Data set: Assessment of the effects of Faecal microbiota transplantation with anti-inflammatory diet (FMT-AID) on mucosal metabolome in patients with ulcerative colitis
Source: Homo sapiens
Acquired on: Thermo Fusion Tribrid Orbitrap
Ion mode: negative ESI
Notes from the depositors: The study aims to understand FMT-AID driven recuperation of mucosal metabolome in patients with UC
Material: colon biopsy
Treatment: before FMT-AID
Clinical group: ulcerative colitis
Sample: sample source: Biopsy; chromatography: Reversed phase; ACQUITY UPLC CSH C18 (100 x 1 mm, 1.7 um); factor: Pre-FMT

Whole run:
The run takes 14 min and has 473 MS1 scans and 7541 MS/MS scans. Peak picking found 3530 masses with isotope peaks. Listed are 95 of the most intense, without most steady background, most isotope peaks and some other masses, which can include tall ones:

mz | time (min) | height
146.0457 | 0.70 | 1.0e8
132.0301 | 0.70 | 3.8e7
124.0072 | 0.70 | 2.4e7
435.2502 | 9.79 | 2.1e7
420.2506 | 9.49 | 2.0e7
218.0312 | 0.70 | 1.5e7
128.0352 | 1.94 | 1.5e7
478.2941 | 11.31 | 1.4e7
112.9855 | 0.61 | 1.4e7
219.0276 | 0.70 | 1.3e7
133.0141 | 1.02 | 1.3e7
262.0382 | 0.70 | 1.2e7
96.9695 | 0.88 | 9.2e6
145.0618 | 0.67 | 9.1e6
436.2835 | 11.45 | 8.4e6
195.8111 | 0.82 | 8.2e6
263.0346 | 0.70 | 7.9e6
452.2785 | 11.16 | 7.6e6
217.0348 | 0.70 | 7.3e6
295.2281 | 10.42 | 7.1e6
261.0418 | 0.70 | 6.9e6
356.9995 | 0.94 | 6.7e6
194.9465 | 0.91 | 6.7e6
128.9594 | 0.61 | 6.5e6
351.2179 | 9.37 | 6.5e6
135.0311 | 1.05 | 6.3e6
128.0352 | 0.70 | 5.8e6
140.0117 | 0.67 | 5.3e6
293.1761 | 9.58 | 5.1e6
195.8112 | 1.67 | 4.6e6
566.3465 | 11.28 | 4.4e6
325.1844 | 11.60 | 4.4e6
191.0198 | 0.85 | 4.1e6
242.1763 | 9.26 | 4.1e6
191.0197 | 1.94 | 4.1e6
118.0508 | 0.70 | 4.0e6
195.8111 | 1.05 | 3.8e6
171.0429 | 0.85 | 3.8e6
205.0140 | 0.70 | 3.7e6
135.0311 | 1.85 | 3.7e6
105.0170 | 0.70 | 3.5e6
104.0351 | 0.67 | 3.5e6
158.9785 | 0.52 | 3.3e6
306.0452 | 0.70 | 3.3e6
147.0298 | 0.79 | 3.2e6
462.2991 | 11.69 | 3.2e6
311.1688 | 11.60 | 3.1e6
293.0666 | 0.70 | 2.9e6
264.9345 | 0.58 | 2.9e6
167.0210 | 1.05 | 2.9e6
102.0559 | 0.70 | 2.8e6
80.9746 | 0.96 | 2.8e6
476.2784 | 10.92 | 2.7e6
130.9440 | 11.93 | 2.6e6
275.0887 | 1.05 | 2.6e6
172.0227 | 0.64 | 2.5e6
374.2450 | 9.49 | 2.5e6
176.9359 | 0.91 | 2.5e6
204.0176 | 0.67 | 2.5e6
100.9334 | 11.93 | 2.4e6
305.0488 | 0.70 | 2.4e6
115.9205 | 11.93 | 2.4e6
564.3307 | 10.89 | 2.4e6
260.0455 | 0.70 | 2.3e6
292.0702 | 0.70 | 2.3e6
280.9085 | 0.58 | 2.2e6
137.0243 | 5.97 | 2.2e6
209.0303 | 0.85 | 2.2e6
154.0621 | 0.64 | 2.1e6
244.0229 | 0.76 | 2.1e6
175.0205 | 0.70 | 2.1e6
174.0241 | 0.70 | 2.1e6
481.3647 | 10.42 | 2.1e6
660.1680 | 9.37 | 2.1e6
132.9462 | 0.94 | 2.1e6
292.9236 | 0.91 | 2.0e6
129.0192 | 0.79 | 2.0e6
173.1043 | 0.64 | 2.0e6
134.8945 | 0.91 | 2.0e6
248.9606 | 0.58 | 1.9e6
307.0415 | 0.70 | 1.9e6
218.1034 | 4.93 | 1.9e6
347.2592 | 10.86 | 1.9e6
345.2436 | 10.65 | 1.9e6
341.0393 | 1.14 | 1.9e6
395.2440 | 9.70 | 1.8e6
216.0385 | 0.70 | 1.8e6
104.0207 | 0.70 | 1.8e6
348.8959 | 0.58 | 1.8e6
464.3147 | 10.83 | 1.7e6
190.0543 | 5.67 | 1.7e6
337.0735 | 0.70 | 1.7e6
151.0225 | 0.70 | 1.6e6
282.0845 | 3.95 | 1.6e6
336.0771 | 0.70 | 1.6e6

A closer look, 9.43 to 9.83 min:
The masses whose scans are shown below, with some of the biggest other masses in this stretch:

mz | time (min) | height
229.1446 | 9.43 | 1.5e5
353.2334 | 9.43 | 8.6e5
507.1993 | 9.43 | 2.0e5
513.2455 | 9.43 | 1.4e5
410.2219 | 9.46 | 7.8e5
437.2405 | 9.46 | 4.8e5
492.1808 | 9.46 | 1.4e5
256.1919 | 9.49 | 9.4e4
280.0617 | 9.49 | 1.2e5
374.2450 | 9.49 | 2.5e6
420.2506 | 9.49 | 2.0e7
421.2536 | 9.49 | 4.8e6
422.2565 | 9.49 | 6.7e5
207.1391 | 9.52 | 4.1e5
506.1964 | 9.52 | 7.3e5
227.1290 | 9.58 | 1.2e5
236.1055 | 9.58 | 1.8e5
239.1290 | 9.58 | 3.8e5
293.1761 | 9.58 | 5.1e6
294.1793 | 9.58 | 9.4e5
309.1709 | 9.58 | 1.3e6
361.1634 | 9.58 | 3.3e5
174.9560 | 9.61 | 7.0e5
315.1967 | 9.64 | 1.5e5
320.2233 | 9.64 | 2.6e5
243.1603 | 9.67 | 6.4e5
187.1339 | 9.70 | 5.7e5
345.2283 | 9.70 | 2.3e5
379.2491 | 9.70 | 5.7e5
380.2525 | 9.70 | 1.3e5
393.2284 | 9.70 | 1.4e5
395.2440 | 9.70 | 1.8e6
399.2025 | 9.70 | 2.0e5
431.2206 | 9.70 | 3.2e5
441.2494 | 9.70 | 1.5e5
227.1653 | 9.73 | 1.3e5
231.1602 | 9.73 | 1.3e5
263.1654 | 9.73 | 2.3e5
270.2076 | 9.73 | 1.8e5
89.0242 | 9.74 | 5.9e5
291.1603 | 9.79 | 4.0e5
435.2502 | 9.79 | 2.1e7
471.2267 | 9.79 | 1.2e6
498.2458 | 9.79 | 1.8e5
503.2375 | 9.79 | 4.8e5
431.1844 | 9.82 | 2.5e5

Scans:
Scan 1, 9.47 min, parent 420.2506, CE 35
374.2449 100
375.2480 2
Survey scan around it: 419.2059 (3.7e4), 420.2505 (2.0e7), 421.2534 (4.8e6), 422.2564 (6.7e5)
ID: Composition C22H34N3O5-; not identified further. Estimated probability 0.98. Class: Benzene and substituted derivatives.
Peaks: 374.2449: C21H32N3O3- (CH2O2 lost)

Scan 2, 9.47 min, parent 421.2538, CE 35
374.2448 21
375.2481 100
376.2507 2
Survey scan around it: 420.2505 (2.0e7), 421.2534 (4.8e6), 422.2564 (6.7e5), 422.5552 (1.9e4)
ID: Composition C22H34N3O5-; not identified further. What was isolated is the M+1 isotope of that ion.

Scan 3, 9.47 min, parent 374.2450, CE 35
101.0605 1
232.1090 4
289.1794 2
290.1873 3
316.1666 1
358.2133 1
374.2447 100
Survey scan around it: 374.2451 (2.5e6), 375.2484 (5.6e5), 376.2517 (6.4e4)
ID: Comes out with scan 1, and together they fit one molecule, C21H33N3O3, as [M+HCOO]- there and [M-H]- here. That would make the ion C21H32N3O3-.
Peaks: 374.2447: C21H32N3O3- precursor; 358.2133: C20H28N3O3- (CH4 lost); 316.1666: C17H22N3O3- (C4H10 lost); 290.1873: C16H24N3O2- (C5H8O lost); 289.1794: C18H25O3- (C3H7N3 lost); 232.1090: C12H14N3O2- (C9H18O lost); 101.0605: C5H9O2-

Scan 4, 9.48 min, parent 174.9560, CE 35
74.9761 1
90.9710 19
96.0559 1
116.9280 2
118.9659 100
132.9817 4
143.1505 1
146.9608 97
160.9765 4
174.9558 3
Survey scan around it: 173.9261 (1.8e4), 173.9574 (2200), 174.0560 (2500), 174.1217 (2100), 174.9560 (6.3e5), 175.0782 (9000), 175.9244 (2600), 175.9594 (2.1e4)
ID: Reads as calcium adduct ion (CaC3H3O6-). Estimated probability 0.89.

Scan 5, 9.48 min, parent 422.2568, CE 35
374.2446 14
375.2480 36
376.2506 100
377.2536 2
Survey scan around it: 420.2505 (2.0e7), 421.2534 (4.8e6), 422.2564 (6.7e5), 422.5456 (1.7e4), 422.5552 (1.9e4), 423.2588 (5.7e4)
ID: Best ion formula, uncertain: C22H34N3O5-. What was isolated is the M+2 isotope of that ion.

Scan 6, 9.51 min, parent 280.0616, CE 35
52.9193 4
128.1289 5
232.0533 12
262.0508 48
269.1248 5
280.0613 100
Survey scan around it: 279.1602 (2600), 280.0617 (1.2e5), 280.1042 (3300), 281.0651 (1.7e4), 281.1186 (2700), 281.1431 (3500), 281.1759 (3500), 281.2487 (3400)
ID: Best ion formula, uncertain: C16H10NO4-. Estimated probability 0.83.
Possible structures for C16H11NO4 [M-H]- (probability): 2-nitro-7,8-dihydrofluoranthene-7,8-diol, O=[N+]([O-])c1cc2c3c(cccc3c1)C1=C2C=CC(O)C1O: 0.08; 5-nitro-7,8-dihydrofluoranthene-7,8-diol, O=[N+]([O-])c1cc2c3c(cccc3c1)C1=C2C(O)C(O)C=C1: 0.04; none of these: 0.88

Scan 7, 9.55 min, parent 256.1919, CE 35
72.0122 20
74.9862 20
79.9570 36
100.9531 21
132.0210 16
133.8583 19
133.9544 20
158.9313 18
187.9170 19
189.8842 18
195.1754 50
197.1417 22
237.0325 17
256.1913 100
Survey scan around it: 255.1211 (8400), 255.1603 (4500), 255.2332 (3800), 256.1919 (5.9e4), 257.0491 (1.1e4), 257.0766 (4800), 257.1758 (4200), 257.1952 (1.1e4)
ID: Composition C14H26NO3-; not identified further. This scan alone may not settle the call. Some main peaks are unassigned, so the spectrum may be mixed.

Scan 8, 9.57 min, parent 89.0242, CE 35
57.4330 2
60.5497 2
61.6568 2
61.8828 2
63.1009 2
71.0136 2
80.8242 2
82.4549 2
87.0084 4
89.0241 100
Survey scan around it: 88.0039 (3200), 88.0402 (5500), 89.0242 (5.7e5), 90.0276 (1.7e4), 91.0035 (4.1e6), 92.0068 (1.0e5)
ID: Ion C3H5O3-, likely [M-H]- of C3H6O3; structure open.

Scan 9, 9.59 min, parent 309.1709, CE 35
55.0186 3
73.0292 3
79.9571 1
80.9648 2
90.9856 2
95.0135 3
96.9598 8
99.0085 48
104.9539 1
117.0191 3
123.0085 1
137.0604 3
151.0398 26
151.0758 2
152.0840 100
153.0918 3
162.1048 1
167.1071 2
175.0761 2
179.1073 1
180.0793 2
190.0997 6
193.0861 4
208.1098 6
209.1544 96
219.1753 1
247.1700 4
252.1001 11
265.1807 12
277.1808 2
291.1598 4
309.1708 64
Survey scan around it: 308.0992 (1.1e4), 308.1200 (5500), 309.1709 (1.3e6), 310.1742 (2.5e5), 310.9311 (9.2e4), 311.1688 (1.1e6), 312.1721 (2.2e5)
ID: Composition C17H25O5-; not identified further. Estimated probability 1.00.
Peaks: 309.1708: C17H25O5- precursor; 291.1598: C17H23O4- (H2O lost); 265.1807: C16H25O3- (CO2 lost); 252.1001: C13H16O5-•; 247.1700: C16H23O2- (CH2O3 lost); 209.1544: C13H21O2- (C4H4O3 lost); 152.0840: C9H12O2-•; 151.0398: C8H7O3- (C9H18O2 lost); 99.0085: C4H3O3-

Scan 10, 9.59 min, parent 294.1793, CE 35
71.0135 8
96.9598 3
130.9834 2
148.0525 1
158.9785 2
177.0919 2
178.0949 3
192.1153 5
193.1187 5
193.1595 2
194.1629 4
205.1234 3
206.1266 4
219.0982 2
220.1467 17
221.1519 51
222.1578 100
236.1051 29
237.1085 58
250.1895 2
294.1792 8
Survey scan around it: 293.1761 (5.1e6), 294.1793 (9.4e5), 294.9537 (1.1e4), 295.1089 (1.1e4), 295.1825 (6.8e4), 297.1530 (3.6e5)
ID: Composition C17H25O4-; not identified further. What was isolated is the M+1 isotope of that ion.

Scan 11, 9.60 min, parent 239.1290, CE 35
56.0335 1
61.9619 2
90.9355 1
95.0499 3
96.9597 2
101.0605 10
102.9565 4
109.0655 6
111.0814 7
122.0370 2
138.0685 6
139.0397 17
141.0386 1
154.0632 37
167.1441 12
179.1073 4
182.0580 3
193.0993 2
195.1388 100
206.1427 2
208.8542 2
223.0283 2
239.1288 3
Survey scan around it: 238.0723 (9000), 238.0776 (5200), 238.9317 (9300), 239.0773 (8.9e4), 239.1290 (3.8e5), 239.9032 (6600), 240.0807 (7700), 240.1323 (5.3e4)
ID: Ion C13H19O4-, likely [M-H]- of C13H20O4; structure open. Estimated probability 0.98.
Possible structures for C13H20O4 [M-H]- (probability): CC(C)CC(=O)C1=C(O)C(CC(C)C)OC1=O: 0.07; CC(C)(C)C(=O)C1(O)OC(=O)C=C1C(C)(C)C (in silico): 0.07; none of these: 0.86
Peaks: 239.1288: C13H19O4- precursor; 195.1388: C12H19O2- (CO2 lost); 167.1441: C11H19O- (C2O3 lost); 154.0632: C8H10O3-•; 139.0397: C7H7O3- (C6H12O lost); 111.0814: C7H11O- (C6H8O3 lost); 109.0655: C7H9O- (C6H10O3 lost); 101.0605: C5H9O2- (C8H10O2 lost)

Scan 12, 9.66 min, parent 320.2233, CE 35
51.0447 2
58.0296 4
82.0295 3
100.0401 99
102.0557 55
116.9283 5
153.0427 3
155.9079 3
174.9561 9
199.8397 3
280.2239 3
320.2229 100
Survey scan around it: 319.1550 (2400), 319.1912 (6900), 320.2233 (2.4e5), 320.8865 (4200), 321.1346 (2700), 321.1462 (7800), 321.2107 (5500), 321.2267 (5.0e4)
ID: Ion C19H30NO3-, likely [M-H]- of C19H31NO3; structure open. Estimated probability 0.99. Class: Benzene and substituted derivatives.
Possible structures for C19H31NO3 [M-H]- (probability): CC(C)(C)c1cc(CCC(=O)NCCO)cc(C(C)(C)C)c1O: 0.49; none of these: 0.51
Peaks: 320.2229: C19H30NO3- precursor; 102.0557: C4H8NO2-; 100.0401: C4H6NO2-

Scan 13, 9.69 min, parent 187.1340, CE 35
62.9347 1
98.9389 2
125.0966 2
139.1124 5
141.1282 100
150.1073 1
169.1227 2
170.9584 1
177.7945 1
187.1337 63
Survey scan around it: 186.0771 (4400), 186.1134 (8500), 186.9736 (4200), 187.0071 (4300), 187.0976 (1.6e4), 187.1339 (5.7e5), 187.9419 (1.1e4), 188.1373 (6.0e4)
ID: Composition C10H19O3-; not identified further. Estimated probability 1.00. Class: Fatty Acyls.
Peaks: 187.1337: C10H19O3- precursor; 141.1282: C9H17O- (CH2O2 lost); 139.1124: C9H15O- (CH4O2 lost)

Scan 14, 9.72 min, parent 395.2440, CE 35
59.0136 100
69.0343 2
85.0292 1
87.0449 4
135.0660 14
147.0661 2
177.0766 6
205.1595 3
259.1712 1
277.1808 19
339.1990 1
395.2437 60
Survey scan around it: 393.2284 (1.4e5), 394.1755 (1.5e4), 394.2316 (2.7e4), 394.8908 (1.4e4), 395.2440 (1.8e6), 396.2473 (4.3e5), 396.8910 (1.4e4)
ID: Composition C22H35O6-; not identified further. Estimated probability 1.00.
Peaks: 395.2437: C22H35O6- precursor; 277.1808: C17H25O3- (C5H10O3 lost); 177.0766: C7H13O5-; 135.0660: C5H11O4-; 87.0449: C4H7O2-; 59.0136: C2H3O2-

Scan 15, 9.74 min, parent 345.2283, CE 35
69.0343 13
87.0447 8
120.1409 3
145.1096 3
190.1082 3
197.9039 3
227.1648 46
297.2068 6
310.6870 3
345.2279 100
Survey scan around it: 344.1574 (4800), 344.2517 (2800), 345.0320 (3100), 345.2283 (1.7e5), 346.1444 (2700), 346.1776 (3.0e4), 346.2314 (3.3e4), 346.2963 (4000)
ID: Ion C18H33O6-, likely [M-H]- of C18H34O6; structure open. Estimated probability 0.97.
Possible structures for C18H34O6 [M-H]- (probability): OCC1COC(CCCCCCCCC2OCC(CO)CO2)OC1: 0.15; none of these: 0.85
Peaks: 345.2279: C18H33O6- precursor; 297.2068: C17H29O4- (CH4O2 lost); 227.1648: C13H23O3- (C5H10O3 lost); 87.0447: C4H7O2-; 69.0343: C4H5O-

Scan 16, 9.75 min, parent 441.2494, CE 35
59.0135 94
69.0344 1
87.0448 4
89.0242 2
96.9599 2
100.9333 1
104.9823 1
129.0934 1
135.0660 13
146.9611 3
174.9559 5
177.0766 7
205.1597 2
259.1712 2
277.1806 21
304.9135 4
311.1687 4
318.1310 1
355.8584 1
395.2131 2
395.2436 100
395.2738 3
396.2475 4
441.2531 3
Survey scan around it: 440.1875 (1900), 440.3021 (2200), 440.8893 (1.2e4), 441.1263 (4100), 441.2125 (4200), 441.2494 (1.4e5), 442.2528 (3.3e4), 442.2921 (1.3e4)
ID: Elutes with scan 14, and together they fit one molecule, C22H36O6, as [M-H]- there and [M+HCOO]- here. The ion is then C23H37O8-.
Peaks: 441.2531: C23H37O8- precursor; 395.2436: C22H35O6- (CH2O2 lost); 277.1806: C17H25O3- (C6H12O5 lost); 177.0766: C7H13O5-; 135.0660: C5H11O4-; 59.0135: C2H3O2-

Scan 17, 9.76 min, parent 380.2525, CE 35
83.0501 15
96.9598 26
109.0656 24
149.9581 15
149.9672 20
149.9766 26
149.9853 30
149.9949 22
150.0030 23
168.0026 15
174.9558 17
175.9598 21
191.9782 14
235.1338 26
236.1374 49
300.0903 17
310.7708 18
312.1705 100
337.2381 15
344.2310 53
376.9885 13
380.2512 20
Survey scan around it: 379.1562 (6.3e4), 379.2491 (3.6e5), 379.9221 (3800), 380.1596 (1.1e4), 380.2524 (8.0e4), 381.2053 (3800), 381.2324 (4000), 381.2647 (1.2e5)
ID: Composition C22H35O5-; not identified further. What was isolated is the M+1 isotope of that ion.

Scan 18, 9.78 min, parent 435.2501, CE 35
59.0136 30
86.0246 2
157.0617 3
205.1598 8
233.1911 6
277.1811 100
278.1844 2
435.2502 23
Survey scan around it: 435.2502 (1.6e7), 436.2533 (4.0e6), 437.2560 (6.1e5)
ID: Ion C23H35N2O6-, likely [M-H]- of C23H36N2O6; structure open. Estimated probability 0.97.
Possible structures for C23H36N2O6 [M-H]- (probability): CC(C)(C)c1cc(CCC(=O)OCCNC(=O)C(=O)NCCO)cc(C(C)(C)C)c1O (in silico): 0.22; none of these: 0.78
Peaks: 435.2502: C23H35N2O6- precursor; 277.1811: C17H25O3- (C6H10N2O3 lost); 233.1911: C16H25O-; 205.1598: C14H21O-; 59.0136: C2H3O2-

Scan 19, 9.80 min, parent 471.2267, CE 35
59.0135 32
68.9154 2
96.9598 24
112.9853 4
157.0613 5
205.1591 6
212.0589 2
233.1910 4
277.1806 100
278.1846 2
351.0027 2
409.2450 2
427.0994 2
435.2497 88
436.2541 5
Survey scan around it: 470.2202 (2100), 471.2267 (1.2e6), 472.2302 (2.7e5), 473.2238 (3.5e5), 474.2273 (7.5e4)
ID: Comes out with scan 18, and together they fit one molecule, C23H36N2O6, as [M-H]- there and [M+Cl]- here. So this ion is probably C23H36ClN2O6-.
Possible structures for C23H36N2O6 [M+Cl]- (probability): CC(C)(C)c1cc(CCC(=O)OCCNC(=O)C(=O)NCCO)cc(C(C)(C)C)c1O (in silico): 0.21; none of these: 0.79
Peaks: 435.2497: C23H35N2O6- (HCl lost); 277.1806: C17H25O3- (C6H11ClN2O3 lost); 205.1591: C14H21O-; 157.0613: C6H9N2O3-; 59.0135: C2H3O2-

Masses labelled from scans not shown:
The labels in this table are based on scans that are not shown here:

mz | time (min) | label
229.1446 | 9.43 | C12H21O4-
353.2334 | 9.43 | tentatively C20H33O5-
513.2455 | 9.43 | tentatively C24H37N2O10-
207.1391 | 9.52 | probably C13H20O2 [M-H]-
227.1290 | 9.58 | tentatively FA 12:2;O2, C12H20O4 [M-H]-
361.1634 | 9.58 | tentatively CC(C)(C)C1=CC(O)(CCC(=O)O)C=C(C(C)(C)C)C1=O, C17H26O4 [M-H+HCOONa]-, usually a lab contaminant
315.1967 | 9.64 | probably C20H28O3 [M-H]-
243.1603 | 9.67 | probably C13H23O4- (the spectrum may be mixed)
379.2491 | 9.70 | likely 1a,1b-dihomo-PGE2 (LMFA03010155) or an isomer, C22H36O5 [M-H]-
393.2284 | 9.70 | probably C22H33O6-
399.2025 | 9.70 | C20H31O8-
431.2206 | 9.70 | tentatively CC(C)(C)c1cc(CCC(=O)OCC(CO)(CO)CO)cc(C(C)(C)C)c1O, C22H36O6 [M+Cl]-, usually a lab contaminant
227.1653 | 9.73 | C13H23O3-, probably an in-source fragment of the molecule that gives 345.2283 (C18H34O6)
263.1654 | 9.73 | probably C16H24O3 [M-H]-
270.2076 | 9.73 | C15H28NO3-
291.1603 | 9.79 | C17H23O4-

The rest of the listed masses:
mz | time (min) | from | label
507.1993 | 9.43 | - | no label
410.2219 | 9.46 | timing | probably [M+Cl]- of the molecule that gives 420.2506 (C21H33N3O3)
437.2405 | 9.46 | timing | probably [M+NO3]- of the molecule that gives 420.2506 (C21H33N3O3)
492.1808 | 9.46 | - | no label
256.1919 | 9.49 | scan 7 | probably C14H26NO3- (the spectrum may be mixed)
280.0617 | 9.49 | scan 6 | tentatively C16H10NO4-
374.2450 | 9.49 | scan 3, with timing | probably [M-H]- of the molecule that gives 420.2506 (C21H33N3O3)
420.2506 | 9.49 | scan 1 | C22H34N3O5-, which with 374.2450, 410.2219 and 437.2405 fits [M+HCOO]- of C21H33N3O3
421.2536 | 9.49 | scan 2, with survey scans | probably an isotope peak of 420.2506
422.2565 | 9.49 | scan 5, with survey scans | probably an isotope peak of 420.2506
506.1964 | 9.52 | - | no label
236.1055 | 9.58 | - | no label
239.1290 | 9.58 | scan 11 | probably C13H20O4 [M-H]-
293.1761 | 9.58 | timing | probably [M-H]- of the molecule that gives 361.1634 (tentatively CC(C)(C)C1=CC(O)(CCC(=O)O)C=C(C(C)(C)C)C1=O), usually a lab contaminant
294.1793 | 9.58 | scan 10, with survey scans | probably an isotope peak of 293.1761
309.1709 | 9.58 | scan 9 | C17H25O5-
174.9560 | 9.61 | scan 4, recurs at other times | probably a calcium adduct ion (perhaps background, or a peak's tail)
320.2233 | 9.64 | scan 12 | probably C19H31NO3 [M-H]-
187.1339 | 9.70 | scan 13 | C10H19O3-
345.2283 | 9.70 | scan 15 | probably C18H34O6 [M-H]-
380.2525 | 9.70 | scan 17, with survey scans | probably an isotope peak of 379.2491
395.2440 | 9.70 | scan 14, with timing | probably [M-H]- of the molecule that gives 431.2206 (C22H36O6), usually a lab contaminant
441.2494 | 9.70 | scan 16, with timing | probably [M+HCOO]- of the molecule that gives 431.2206 (C22H36O6), usually a lab contaminant
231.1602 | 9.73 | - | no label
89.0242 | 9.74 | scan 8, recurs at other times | probably C3H6O3 [M-H]- (perhaps background, or a peak's tail)
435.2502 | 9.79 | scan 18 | probably C23H36N2O6 [M-H]-
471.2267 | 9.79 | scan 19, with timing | probably [M+Cl]- of the molecule that gives 435.2502 (C23H36N2O6)
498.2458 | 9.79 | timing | probably [M+NO3]- of the molecule that gives 435.2502 (C23H36N2O6)
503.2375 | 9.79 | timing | probably [M-H+HCOONa]- of the molecule that gives 435.2502 (C23H36N2O6)
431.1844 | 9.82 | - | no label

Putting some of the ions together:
- At 9.49 min, 4 masses probably come from one molecule, C21H33N3O3: 420.2506 [M+HCOO]-, 374.2450 [M-H]-, 410.2219 [M+Cl]- and 437.2405 [M+NO3]-.
- At 9.58 min, 2 masses probably come from one molecule, tentatively CC(C)(C)C1=CC(O)(CCC(=O)O)C=C(C(C)(C)C)C1=O (C17H26O4), usually a lab contaminant: 361.1634 [M-H+HCOONa]- and 293.1761 [M-H]-.
- At 9.70 min, 3 masses probably come from one molecule, tentatively CC(C)(C)c1cc(CCC(=O)OCC(CO)(CO)CO)cc(C(C)(C)C)c1O (C22H36O6), usually a lab contaminant: 431.2206 [M+Cl]-, 395.2440 [M-H]- and 441.2494 [M+HCOO]-.
- At 9.70 min, 2 masses probably come from one molecule, C18H34O6: 345.2283 [M-H]- and 227.1653 fragment.
- At 9.79 min, 4 masses probably come from one molecule, C23H36N2O6: 435.2502 [M-H]-, 471.2267 [M+Cl]-, 498.2458 [M+NO3]- and 503.2375 [M-H+HCOONa]-.